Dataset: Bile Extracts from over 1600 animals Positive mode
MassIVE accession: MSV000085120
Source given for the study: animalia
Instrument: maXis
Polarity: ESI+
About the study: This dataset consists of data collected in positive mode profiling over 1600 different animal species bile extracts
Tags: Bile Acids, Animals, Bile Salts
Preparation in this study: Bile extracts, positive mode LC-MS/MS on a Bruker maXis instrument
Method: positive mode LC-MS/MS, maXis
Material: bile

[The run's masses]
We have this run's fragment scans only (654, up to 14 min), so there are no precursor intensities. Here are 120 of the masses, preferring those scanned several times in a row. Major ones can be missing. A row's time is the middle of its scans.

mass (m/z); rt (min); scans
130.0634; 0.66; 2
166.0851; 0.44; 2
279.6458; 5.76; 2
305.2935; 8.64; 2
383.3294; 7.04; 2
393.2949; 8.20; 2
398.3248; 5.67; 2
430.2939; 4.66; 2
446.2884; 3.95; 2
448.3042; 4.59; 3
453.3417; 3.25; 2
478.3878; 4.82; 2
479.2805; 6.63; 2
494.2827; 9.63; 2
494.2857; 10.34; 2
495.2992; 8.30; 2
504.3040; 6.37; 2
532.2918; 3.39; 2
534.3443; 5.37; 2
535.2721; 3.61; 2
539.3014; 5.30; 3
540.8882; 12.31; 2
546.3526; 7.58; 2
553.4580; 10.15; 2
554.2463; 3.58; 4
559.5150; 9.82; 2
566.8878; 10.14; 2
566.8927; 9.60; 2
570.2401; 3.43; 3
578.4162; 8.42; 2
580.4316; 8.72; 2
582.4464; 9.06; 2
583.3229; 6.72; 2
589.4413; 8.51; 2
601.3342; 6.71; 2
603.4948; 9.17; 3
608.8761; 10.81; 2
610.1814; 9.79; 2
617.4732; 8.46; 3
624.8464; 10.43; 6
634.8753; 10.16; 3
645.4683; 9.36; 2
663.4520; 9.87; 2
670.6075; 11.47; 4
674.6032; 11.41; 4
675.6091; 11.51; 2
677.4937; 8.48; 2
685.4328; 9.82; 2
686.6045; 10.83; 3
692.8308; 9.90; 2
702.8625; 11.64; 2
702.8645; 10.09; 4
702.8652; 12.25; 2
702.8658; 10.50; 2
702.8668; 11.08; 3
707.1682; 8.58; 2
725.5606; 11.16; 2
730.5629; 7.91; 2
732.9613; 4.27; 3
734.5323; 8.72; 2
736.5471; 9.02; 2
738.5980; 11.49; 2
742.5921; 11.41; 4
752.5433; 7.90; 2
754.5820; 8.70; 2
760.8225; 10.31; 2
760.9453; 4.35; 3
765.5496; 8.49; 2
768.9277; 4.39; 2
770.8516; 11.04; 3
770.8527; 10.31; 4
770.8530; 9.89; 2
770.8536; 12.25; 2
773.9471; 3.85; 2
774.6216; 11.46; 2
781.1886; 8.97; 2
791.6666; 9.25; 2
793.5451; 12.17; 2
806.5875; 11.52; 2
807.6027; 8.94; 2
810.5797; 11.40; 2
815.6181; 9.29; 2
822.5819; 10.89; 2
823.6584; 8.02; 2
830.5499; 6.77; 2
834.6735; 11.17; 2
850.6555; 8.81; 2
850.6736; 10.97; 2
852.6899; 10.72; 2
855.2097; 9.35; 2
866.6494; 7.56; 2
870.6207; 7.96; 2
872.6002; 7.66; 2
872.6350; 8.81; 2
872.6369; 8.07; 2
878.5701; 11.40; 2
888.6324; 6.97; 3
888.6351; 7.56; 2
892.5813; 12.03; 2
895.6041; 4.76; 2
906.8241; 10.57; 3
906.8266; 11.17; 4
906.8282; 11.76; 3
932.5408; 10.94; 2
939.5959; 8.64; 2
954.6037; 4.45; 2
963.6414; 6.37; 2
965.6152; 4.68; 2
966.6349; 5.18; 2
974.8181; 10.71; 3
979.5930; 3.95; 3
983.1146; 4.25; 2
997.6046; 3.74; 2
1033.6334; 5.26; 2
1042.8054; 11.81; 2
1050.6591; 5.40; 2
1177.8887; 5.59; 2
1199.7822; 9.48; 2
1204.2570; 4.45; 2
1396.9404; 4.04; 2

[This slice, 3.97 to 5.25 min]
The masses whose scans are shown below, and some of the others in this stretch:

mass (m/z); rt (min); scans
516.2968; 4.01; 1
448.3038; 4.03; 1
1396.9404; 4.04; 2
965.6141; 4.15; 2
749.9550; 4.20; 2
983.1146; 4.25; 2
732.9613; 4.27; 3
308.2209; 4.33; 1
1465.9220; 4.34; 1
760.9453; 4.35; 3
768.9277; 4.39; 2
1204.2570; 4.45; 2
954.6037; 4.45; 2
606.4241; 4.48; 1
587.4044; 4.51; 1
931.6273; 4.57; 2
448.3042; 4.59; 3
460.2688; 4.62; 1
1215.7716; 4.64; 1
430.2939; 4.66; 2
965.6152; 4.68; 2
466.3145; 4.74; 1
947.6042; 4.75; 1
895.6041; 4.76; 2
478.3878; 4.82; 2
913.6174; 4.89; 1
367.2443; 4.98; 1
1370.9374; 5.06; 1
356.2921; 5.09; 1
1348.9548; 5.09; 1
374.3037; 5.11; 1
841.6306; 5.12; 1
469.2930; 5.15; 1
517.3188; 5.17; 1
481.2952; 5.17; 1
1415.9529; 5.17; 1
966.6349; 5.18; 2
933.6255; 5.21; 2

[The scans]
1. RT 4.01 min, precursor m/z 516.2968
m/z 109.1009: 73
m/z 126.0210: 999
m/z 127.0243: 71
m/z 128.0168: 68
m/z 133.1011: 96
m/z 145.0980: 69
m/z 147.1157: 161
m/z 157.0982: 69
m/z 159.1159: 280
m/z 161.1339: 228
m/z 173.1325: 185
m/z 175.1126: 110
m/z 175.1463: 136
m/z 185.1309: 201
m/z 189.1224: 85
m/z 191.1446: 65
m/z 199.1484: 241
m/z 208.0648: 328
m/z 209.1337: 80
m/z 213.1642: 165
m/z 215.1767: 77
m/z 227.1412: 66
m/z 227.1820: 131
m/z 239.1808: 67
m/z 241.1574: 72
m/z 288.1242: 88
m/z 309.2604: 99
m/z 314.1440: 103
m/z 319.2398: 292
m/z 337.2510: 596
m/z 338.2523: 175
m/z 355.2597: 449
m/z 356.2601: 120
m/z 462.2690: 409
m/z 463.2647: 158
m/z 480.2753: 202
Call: Likely formula C26H45NO7S ([M+H]+, ion C26H46NO7S+).
Annotated peaks: 109.1009 C8H13+; 126.0210 C2H8NO3S+; 133.1011 C10H13+; 147.1157 C11H15+; 159.1159 C12H15+; 173.1325 C13H17+; 175.1463 C13H19+; 185.1309 C14H17+; 191.1446 C10H23OS+; 209.1337 C13H21S+; 227.1412 C16H19O+; 227.1820 C14H27S+; 239.1808 C15H27S+; 241.1574 C17H21O+; 288.1242 C13H22NO4S+; 309.2604 C20H37S+; 319.2398 C24H31+; 337.2510 C24H33O+; 355.2597 C24H35O2+; 480.2753 C26H42NO5S+ (2 H2O lost)

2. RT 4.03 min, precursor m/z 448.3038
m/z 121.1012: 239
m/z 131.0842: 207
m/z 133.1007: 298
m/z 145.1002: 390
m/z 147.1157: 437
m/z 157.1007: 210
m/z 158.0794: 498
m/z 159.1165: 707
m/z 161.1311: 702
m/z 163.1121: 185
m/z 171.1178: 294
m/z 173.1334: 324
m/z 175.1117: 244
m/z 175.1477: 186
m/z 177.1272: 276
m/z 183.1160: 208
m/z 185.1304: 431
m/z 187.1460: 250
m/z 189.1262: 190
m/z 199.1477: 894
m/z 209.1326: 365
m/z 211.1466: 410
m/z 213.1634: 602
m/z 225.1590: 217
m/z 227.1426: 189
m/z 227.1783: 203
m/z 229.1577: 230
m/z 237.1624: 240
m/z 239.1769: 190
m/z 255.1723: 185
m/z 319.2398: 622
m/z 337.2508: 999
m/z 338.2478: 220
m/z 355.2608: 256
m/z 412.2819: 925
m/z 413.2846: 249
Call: Ion formula C26H42NO5+; adduct and structure open.
Annotated peaks: 121.1012 C9H13+; 131.0842 C10H11+; 133.1007 C10H13+; 145.1002 C11H13+; 147.1157 C11H15+; 157.1007 C12H13+; 158.0794 C7H12NO3+; 159.1165 C12H15+; 161.1311 C12H17+; 175.1117 C12H15O+; 175.1477 C13H19+; 177.1272 C12H17O+; 183.1160 C14H15+; 189.1262 C13H17O+; 199.1477 C15H19+; 211.1466 C16H19+; 213.1634 C16H21+; 227.1426 C16H19O+; 227.1783 C17H23+; 229.1577 C16H21O+; 237.1624 C18H21+; 239.1769 C18H23+; 255.1723 C18H23O+ (C8H19NO4 lost); 319.2398 C24H31+; 337.2508 C24H33O+; 355.2608 C24H35O2+ (C2H7NO3 lost); 412.2819 C26H38NO3+ (2 H2O lost)

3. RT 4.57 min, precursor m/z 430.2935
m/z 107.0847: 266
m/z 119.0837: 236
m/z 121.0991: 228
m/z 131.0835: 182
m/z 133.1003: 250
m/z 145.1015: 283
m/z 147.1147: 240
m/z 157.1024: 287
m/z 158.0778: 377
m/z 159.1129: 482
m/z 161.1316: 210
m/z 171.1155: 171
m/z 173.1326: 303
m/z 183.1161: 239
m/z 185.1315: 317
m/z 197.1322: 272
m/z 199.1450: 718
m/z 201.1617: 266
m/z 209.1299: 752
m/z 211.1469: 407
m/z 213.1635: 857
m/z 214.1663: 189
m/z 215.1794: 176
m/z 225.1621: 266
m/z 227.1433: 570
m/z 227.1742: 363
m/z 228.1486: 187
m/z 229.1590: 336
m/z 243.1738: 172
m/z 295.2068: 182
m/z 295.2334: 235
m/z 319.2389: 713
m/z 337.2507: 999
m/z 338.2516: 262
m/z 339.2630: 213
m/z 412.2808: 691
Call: [M+H-2H2O]+ of C26H43NO6; best candidate, uncertain: glycocholic acid, CC(CCC(=O)NCC(=O)O)C1CCC2C3C(O)CC4CC(O)CCC4(C)C3CC(O)C12C.

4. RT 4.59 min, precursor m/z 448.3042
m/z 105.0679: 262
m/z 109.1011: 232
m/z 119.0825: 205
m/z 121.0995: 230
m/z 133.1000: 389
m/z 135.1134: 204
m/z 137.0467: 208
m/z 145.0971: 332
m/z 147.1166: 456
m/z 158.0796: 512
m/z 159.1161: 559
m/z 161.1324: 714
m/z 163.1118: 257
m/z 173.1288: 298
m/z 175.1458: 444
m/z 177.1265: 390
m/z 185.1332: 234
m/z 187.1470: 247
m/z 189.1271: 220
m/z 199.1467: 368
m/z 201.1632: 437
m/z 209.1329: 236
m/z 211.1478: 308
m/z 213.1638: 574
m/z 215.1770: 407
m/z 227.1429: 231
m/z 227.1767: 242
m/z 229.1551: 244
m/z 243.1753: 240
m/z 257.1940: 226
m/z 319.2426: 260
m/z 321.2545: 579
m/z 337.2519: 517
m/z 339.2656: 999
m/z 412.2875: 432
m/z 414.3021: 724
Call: Appears at about the same time as scan 3, and the two masses fit one molecule, C26H43NO6, as [M+H-2H2O]+ there and [M+H-H2O]+ here. Tentatively glycocholic acid, CC(CCC(=O)NCC(=O)O)C1CCC2C3C(O)CC4CC(O)CCC4(C)C3CC(O)C12C or a related isomer (C26H43NO6, [M+H-H2O]+). Likely class: Steroids and steroid derivatives.
Annotated peaks: 109.1011 C8H13+; 133.1000 C10H13+; 137.0467 C7H7NO2+•; 147.1166 C11H15+; 158.0796 C7H12NO3+; 159.1161 C12H15+; 161.1324 C12H17+; 163.1118 C11H15O+; 177.1265 C12H17O+; 187.1470 C14H19+; 189.1271 C13H17O+; 199.1467 C15H19+; 201.1632 C15H21+; 211.1478 C16H19+; 227.1429 C16H19O+; 321.2545 C24H33+; 337.2519 C24H33O+; 339.2656 C24H35O+ (C2H7NO4 lost)

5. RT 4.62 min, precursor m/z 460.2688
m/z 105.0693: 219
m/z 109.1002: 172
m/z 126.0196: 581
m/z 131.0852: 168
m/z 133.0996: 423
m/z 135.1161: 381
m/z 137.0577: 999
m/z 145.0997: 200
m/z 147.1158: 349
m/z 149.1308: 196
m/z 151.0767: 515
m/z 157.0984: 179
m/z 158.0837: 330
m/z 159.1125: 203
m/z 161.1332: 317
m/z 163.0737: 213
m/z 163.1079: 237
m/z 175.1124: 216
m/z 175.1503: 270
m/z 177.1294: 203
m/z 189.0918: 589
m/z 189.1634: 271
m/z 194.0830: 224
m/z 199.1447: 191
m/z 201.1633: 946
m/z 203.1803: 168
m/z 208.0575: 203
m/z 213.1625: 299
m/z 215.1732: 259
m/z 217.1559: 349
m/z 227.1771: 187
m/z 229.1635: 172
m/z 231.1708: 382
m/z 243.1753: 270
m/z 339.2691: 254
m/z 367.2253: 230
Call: Low-mass fragments fit 147.1158 C11H15+, 145.0997 C11H13+, 135.1161 C10H15+, 131.0852 C10H11+, 109.1002 C8H13+, 105.0693 C8H9+.

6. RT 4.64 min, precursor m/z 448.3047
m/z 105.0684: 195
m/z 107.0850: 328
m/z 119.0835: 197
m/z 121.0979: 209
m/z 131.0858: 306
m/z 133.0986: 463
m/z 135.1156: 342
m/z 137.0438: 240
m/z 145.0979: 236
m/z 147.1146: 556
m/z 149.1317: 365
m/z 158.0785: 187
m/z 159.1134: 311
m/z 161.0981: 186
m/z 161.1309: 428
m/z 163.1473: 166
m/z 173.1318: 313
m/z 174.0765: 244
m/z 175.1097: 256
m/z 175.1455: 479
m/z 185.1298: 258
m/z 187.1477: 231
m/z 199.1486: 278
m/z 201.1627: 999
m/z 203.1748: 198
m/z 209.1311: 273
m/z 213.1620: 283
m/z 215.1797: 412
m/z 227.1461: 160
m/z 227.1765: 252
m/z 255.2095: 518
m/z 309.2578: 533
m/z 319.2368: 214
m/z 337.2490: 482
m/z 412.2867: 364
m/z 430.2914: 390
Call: Elutes with scan 3, and together they fit one molecule, C26H43NO6, as [M+H-2H2O]+ there and [M+H-H2O]+ here. That would make the ion C26H42NO5+.

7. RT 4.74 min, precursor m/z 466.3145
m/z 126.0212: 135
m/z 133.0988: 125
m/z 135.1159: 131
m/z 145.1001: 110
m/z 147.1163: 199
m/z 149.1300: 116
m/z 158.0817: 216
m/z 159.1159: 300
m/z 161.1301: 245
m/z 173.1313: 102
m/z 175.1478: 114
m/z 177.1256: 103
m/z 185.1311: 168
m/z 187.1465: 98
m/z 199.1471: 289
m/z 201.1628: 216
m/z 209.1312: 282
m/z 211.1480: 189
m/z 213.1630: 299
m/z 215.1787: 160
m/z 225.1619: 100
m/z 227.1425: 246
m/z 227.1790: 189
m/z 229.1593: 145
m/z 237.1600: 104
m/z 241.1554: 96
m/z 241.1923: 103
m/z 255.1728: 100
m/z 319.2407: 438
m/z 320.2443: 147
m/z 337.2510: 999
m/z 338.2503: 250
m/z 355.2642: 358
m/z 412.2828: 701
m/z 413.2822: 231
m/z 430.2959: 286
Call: Appears at about the same time as scan 3, and together they fit one molecule, C26H43NO6, as [M+H-2H2O]+ there and [M+H]+ here. Without that clue: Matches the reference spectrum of glycohyocholic acid. Formula C26H43NO6, ion [M+H]+, structure CC(CCC(=O)NCC(=O)O)C1CCC2C3C(O)C(O)C4CC(O)CCC4(C)C3CCC12C.
Annotated peaks: 135.1159 C10H15+; 145.1001 C11H13+; 147.1163 C11H15+; 159.1159 C12H15+; 173.1313 C13H17+; 175.1478 C13H19+; 177.1256 C12H17O+; 185.1311 C14H17+; 187.1465 C14H19+; 199.1471 C15H19+; 201.1628 C15H21+; 209.1312 C16H17+; 211.1480 C16H19+; 213.1630 C16H21+; 215.1787 C16H23+; 225.1619 C17H21+; 227.1425 C16H19O+; 227.1790 C17H23+; 255.1728 C18H23O+; 319.2407 C24H31+; 337.2510 C24H33O+; 338.2503 C16H36NO6+ (C10H8 lost); 412.2828 C26H38NO3+ (3 H2O lost)

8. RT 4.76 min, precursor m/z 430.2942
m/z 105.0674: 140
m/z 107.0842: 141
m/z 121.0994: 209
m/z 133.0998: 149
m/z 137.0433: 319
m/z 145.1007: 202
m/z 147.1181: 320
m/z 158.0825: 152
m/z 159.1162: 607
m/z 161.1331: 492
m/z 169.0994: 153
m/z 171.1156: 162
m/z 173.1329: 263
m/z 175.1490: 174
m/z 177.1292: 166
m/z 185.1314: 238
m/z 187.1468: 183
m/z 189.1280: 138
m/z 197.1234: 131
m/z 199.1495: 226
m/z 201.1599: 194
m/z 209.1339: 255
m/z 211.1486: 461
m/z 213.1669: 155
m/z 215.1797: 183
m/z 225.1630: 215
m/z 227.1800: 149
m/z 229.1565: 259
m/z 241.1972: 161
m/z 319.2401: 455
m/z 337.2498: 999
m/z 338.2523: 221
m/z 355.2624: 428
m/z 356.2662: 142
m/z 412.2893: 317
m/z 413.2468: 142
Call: Elutes with scan 7, and together they fit one molecule, C26H43NO6, as [M+H]+ there and [M+H-2H2O]+ here. The ion is then C26H40NO4+.

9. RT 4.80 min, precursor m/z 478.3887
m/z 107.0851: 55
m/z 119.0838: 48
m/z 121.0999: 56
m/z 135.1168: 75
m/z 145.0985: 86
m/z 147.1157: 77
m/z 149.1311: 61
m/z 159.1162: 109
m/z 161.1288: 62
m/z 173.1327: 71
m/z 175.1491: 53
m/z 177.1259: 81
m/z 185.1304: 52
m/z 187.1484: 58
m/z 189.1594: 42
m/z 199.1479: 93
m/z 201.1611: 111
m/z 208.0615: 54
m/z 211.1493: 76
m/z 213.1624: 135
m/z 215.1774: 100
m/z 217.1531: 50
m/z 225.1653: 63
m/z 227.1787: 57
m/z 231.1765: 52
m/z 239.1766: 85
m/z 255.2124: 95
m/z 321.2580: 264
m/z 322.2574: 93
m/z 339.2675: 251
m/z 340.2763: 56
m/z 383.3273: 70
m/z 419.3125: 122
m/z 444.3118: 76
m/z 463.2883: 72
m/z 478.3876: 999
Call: Best ion formula, uncertain: C29H52NO4+.

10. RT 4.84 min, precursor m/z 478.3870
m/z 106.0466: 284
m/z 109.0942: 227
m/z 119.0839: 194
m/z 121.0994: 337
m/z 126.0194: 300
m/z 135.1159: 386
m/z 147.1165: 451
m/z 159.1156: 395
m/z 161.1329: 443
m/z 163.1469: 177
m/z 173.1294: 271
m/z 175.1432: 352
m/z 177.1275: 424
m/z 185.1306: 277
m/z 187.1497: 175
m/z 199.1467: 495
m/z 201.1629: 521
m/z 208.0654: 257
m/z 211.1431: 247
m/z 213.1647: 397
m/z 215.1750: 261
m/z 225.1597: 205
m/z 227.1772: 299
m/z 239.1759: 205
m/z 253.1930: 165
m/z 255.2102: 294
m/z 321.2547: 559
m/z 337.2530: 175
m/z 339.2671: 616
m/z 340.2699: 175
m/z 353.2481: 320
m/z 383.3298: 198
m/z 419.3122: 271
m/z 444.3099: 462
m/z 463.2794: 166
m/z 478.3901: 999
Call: Precursor loses C3H9N to 419.3122. Low-mass fragments fit 163.1469 C12H19+, 159.1156 C12H15+, 147.1165 C11H15+, 135.1159 C10H15+.

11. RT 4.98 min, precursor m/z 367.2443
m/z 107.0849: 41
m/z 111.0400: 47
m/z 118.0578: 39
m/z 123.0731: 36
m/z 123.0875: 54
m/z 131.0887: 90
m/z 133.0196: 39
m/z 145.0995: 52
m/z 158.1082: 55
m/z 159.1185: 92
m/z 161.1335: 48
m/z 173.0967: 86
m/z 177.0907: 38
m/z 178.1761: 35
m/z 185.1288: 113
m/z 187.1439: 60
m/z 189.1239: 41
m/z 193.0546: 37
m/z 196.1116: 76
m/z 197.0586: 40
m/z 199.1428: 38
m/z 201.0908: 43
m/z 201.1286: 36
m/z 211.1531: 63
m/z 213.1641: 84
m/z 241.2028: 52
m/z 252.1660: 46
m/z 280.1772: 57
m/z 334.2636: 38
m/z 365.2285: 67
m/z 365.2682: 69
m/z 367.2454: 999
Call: Best ion formula, uncertain: C19H36NaO5+. This ion alone may not settle the call.

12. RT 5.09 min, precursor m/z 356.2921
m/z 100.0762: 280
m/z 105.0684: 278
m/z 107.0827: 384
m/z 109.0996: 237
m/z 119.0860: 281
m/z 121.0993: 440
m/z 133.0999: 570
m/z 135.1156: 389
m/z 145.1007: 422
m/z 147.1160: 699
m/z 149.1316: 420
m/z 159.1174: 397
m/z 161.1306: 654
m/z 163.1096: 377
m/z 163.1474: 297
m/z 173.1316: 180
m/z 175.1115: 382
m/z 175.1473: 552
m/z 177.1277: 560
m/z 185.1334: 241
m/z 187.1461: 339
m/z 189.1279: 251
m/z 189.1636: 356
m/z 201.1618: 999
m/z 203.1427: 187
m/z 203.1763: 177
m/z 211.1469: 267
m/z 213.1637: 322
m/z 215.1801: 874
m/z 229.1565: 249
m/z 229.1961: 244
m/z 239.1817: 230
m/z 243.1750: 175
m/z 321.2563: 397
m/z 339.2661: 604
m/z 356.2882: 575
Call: Precursor loses NH3 to 339.2661. Low-mass fragments fit 173.1316 C13H17+, 163.1474 C12H19+, 149.1316 C11H17+, 147.1160 C11H15+, 145.1007 C11H13+, 135.1156 C10H15+, 133.0999 C10H13+.

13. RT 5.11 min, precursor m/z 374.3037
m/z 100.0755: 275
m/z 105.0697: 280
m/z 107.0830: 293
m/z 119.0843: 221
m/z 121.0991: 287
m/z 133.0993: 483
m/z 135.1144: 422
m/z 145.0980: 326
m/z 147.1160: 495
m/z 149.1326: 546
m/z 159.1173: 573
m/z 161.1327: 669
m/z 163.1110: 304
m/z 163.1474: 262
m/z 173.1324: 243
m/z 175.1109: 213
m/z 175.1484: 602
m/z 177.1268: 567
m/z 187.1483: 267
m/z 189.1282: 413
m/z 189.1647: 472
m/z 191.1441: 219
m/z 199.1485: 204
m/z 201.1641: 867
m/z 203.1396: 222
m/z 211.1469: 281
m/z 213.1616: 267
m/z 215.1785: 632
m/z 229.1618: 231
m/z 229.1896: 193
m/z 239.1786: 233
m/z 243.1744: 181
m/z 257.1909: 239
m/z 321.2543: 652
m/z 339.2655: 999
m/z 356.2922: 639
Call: Ion formula C24H40NO2+; adduct and structure open. This ion alone may not settle the call.

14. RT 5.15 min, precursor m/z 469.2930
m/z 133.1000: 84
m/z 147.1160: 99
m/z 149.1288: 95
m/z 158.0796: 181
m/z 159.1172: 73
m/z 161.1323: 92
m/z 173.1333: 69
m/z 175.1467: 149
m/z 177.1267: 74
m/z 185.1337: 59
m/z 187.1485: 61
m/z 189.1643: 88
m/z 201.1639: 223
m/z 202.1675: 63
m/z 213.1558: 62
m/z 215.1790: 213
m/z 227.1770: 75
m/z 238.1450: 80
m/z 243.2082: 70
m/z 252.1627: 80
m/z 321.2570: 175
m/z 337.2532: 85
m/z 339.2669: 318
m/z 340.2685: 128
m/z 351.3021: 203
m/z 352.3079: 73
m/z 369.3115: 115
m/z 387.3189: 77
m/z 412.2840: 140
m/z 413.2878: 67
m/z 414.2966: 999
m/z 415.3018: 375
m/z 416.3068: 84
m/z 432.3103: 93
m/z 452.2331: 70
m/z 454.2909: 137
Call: Best ion formula, uncertain: C29H41O5+. This ion alone may not settle the call. Much of the strong signal is not assigned to this ion.

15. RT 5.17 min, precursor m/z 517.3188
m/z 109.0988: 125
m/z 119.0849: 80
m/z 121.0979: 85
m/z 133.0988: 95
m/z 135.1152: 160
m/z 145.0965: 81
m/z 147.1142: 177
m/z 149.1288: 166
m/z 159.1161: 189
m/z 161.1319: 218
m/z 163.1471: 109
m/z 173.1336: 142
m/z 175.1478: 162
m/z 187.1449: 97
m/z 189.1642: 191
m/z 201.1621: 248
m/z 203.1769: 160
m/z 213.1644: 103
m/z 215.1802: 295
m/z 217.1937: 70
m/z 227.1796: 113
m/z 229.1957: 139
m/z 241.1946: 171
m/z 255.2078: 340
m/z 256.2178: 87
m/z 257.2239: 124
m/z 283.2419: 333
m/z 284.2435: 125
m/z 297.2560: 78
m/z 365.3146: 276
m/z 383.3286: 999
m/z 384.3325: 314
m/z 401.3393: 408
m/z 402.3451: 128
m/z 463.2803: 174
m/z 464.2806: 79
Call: Ion formula C27H49O7S+; adduct and structure open. This scan alone may not settle the call. Much of the strong signal is not assigned to this ion.

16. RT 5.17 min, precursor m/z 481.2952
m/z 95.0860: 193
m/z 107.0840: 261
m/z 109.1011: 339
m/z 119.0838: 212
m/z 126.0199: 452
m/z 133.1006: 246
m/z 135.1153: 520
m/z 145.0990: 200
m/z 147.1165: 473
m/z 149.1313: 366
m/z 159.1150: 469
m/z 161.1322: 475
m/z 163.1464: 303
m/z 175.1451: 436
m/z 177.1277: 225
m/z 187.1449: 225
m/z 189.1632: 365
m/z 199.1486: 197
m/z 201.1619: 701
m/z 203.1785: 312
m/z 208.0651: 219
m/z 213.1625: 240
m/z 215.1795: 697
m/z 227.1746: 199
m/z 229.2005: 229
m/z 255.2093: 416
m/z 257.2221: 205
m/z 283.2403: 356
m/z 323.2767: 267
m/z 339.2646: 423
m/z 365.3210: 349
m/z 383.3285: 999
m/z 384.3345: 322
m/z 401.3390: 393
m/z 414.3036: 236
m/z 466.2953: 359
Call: Best ion formula, uncertain: C27H45O5S+.
Annotated peaks: 95.0860 C7H11+; 107.0840 C8H11+; 109.1011 C8H13+; 133.1006 C10H13+; 135.1153 C10H15+; 147.1165 C11H15+; 149.1313 C11H17+; 159.1150 C12H15+; 161.1322 C12H17+; 163.1464 C12H19+; 189.1632 C14H21+; 201.1619 C15H21+; 203.1785 C15H23+; 213.1625 C16H21+; 255.2093 C19H27+; 283.2403 C21H31+ (C6H14O5S lost); 365.3210 C24H45S+ (C3O5 lost); 383.3285 C27H43O+ (H2O4S lost); 401.3390 C27H45O2+ (SO3 lost)

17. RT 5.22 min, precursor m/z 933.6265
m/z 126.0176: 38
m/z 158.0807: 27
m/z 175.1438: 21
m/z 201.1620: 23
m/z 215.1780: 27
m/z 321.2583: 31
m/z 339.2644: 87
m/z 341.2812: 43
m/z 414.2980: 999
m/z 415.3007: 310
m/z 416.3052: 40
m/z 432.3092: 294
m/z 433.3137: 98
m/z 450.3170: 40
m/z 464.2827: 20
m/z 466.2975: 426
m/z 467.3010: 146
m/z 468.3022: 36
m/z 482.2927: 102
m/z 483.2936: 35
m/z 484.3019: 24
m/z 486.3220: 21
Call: Best ion formula, uncertain: C52H87N2O12+. What was isolated is the M+2 isotope of that ion.

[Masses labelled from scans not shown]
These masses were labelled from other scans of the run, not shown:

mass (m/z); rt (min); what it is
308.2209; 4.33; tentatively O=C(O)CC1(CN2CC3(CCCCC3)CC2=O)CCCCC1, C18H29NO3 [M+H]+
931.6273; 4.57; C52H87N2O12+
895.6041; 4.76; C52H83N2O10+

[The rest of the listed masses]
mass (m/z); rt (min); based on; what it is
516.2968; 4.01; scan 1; probably C26H45NO7S [M+H]+
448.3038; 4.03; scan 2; C26H42NO5+
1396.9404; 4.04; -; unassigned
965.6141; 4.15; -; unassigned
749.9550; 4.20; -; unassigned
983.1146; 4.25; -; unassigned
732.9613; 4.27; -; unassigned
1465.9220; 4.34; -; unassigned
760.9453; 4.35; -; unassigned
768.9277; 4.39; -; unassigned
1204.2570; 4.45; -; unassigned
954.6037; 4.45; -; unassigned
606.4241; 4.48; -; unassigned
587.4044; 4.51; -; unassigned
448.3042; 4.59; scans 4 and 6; tentatively glycocholic acid or an isomer, C26H43NO6 [M+H-H2O]+
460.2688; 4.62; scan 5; unassigned
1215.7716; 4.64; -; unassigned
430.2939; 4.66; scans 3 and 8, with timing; tentatively glycocholic acid, C26H43NO6 [M+H-2H2O]+, though it may just be [M+H-2H2O]+ of the molecule that gives 466.3145 (putatively glycohyocholic acid)
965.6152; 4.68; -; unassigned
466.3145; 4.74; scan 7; putatively glycohyocholic acid, C26H43NO6 [M+H]+
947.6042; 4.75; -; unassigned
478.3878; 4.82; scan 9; tentatively C29H52NO4+
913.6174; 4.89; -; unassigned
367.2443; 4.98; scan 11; tentatively C19H36NaO5+
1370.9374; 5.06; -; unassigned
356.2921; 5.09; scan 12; unassigned
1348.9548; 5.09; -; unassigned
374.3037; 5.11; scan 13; probably C24H40NO2+
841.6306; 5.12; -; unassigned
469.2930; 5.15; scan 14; tentatively C29H41O5+ (the spectrum may be mixed)
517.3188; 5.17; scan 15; probably C27H49O7S+ (the spectrum may be mixed)
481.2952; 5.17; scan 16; tentatively C27H45O5S+
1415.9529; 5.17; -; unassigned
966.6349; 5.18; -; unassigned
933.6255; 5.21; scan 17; perhaps an isotope peak of C52H87N2O12+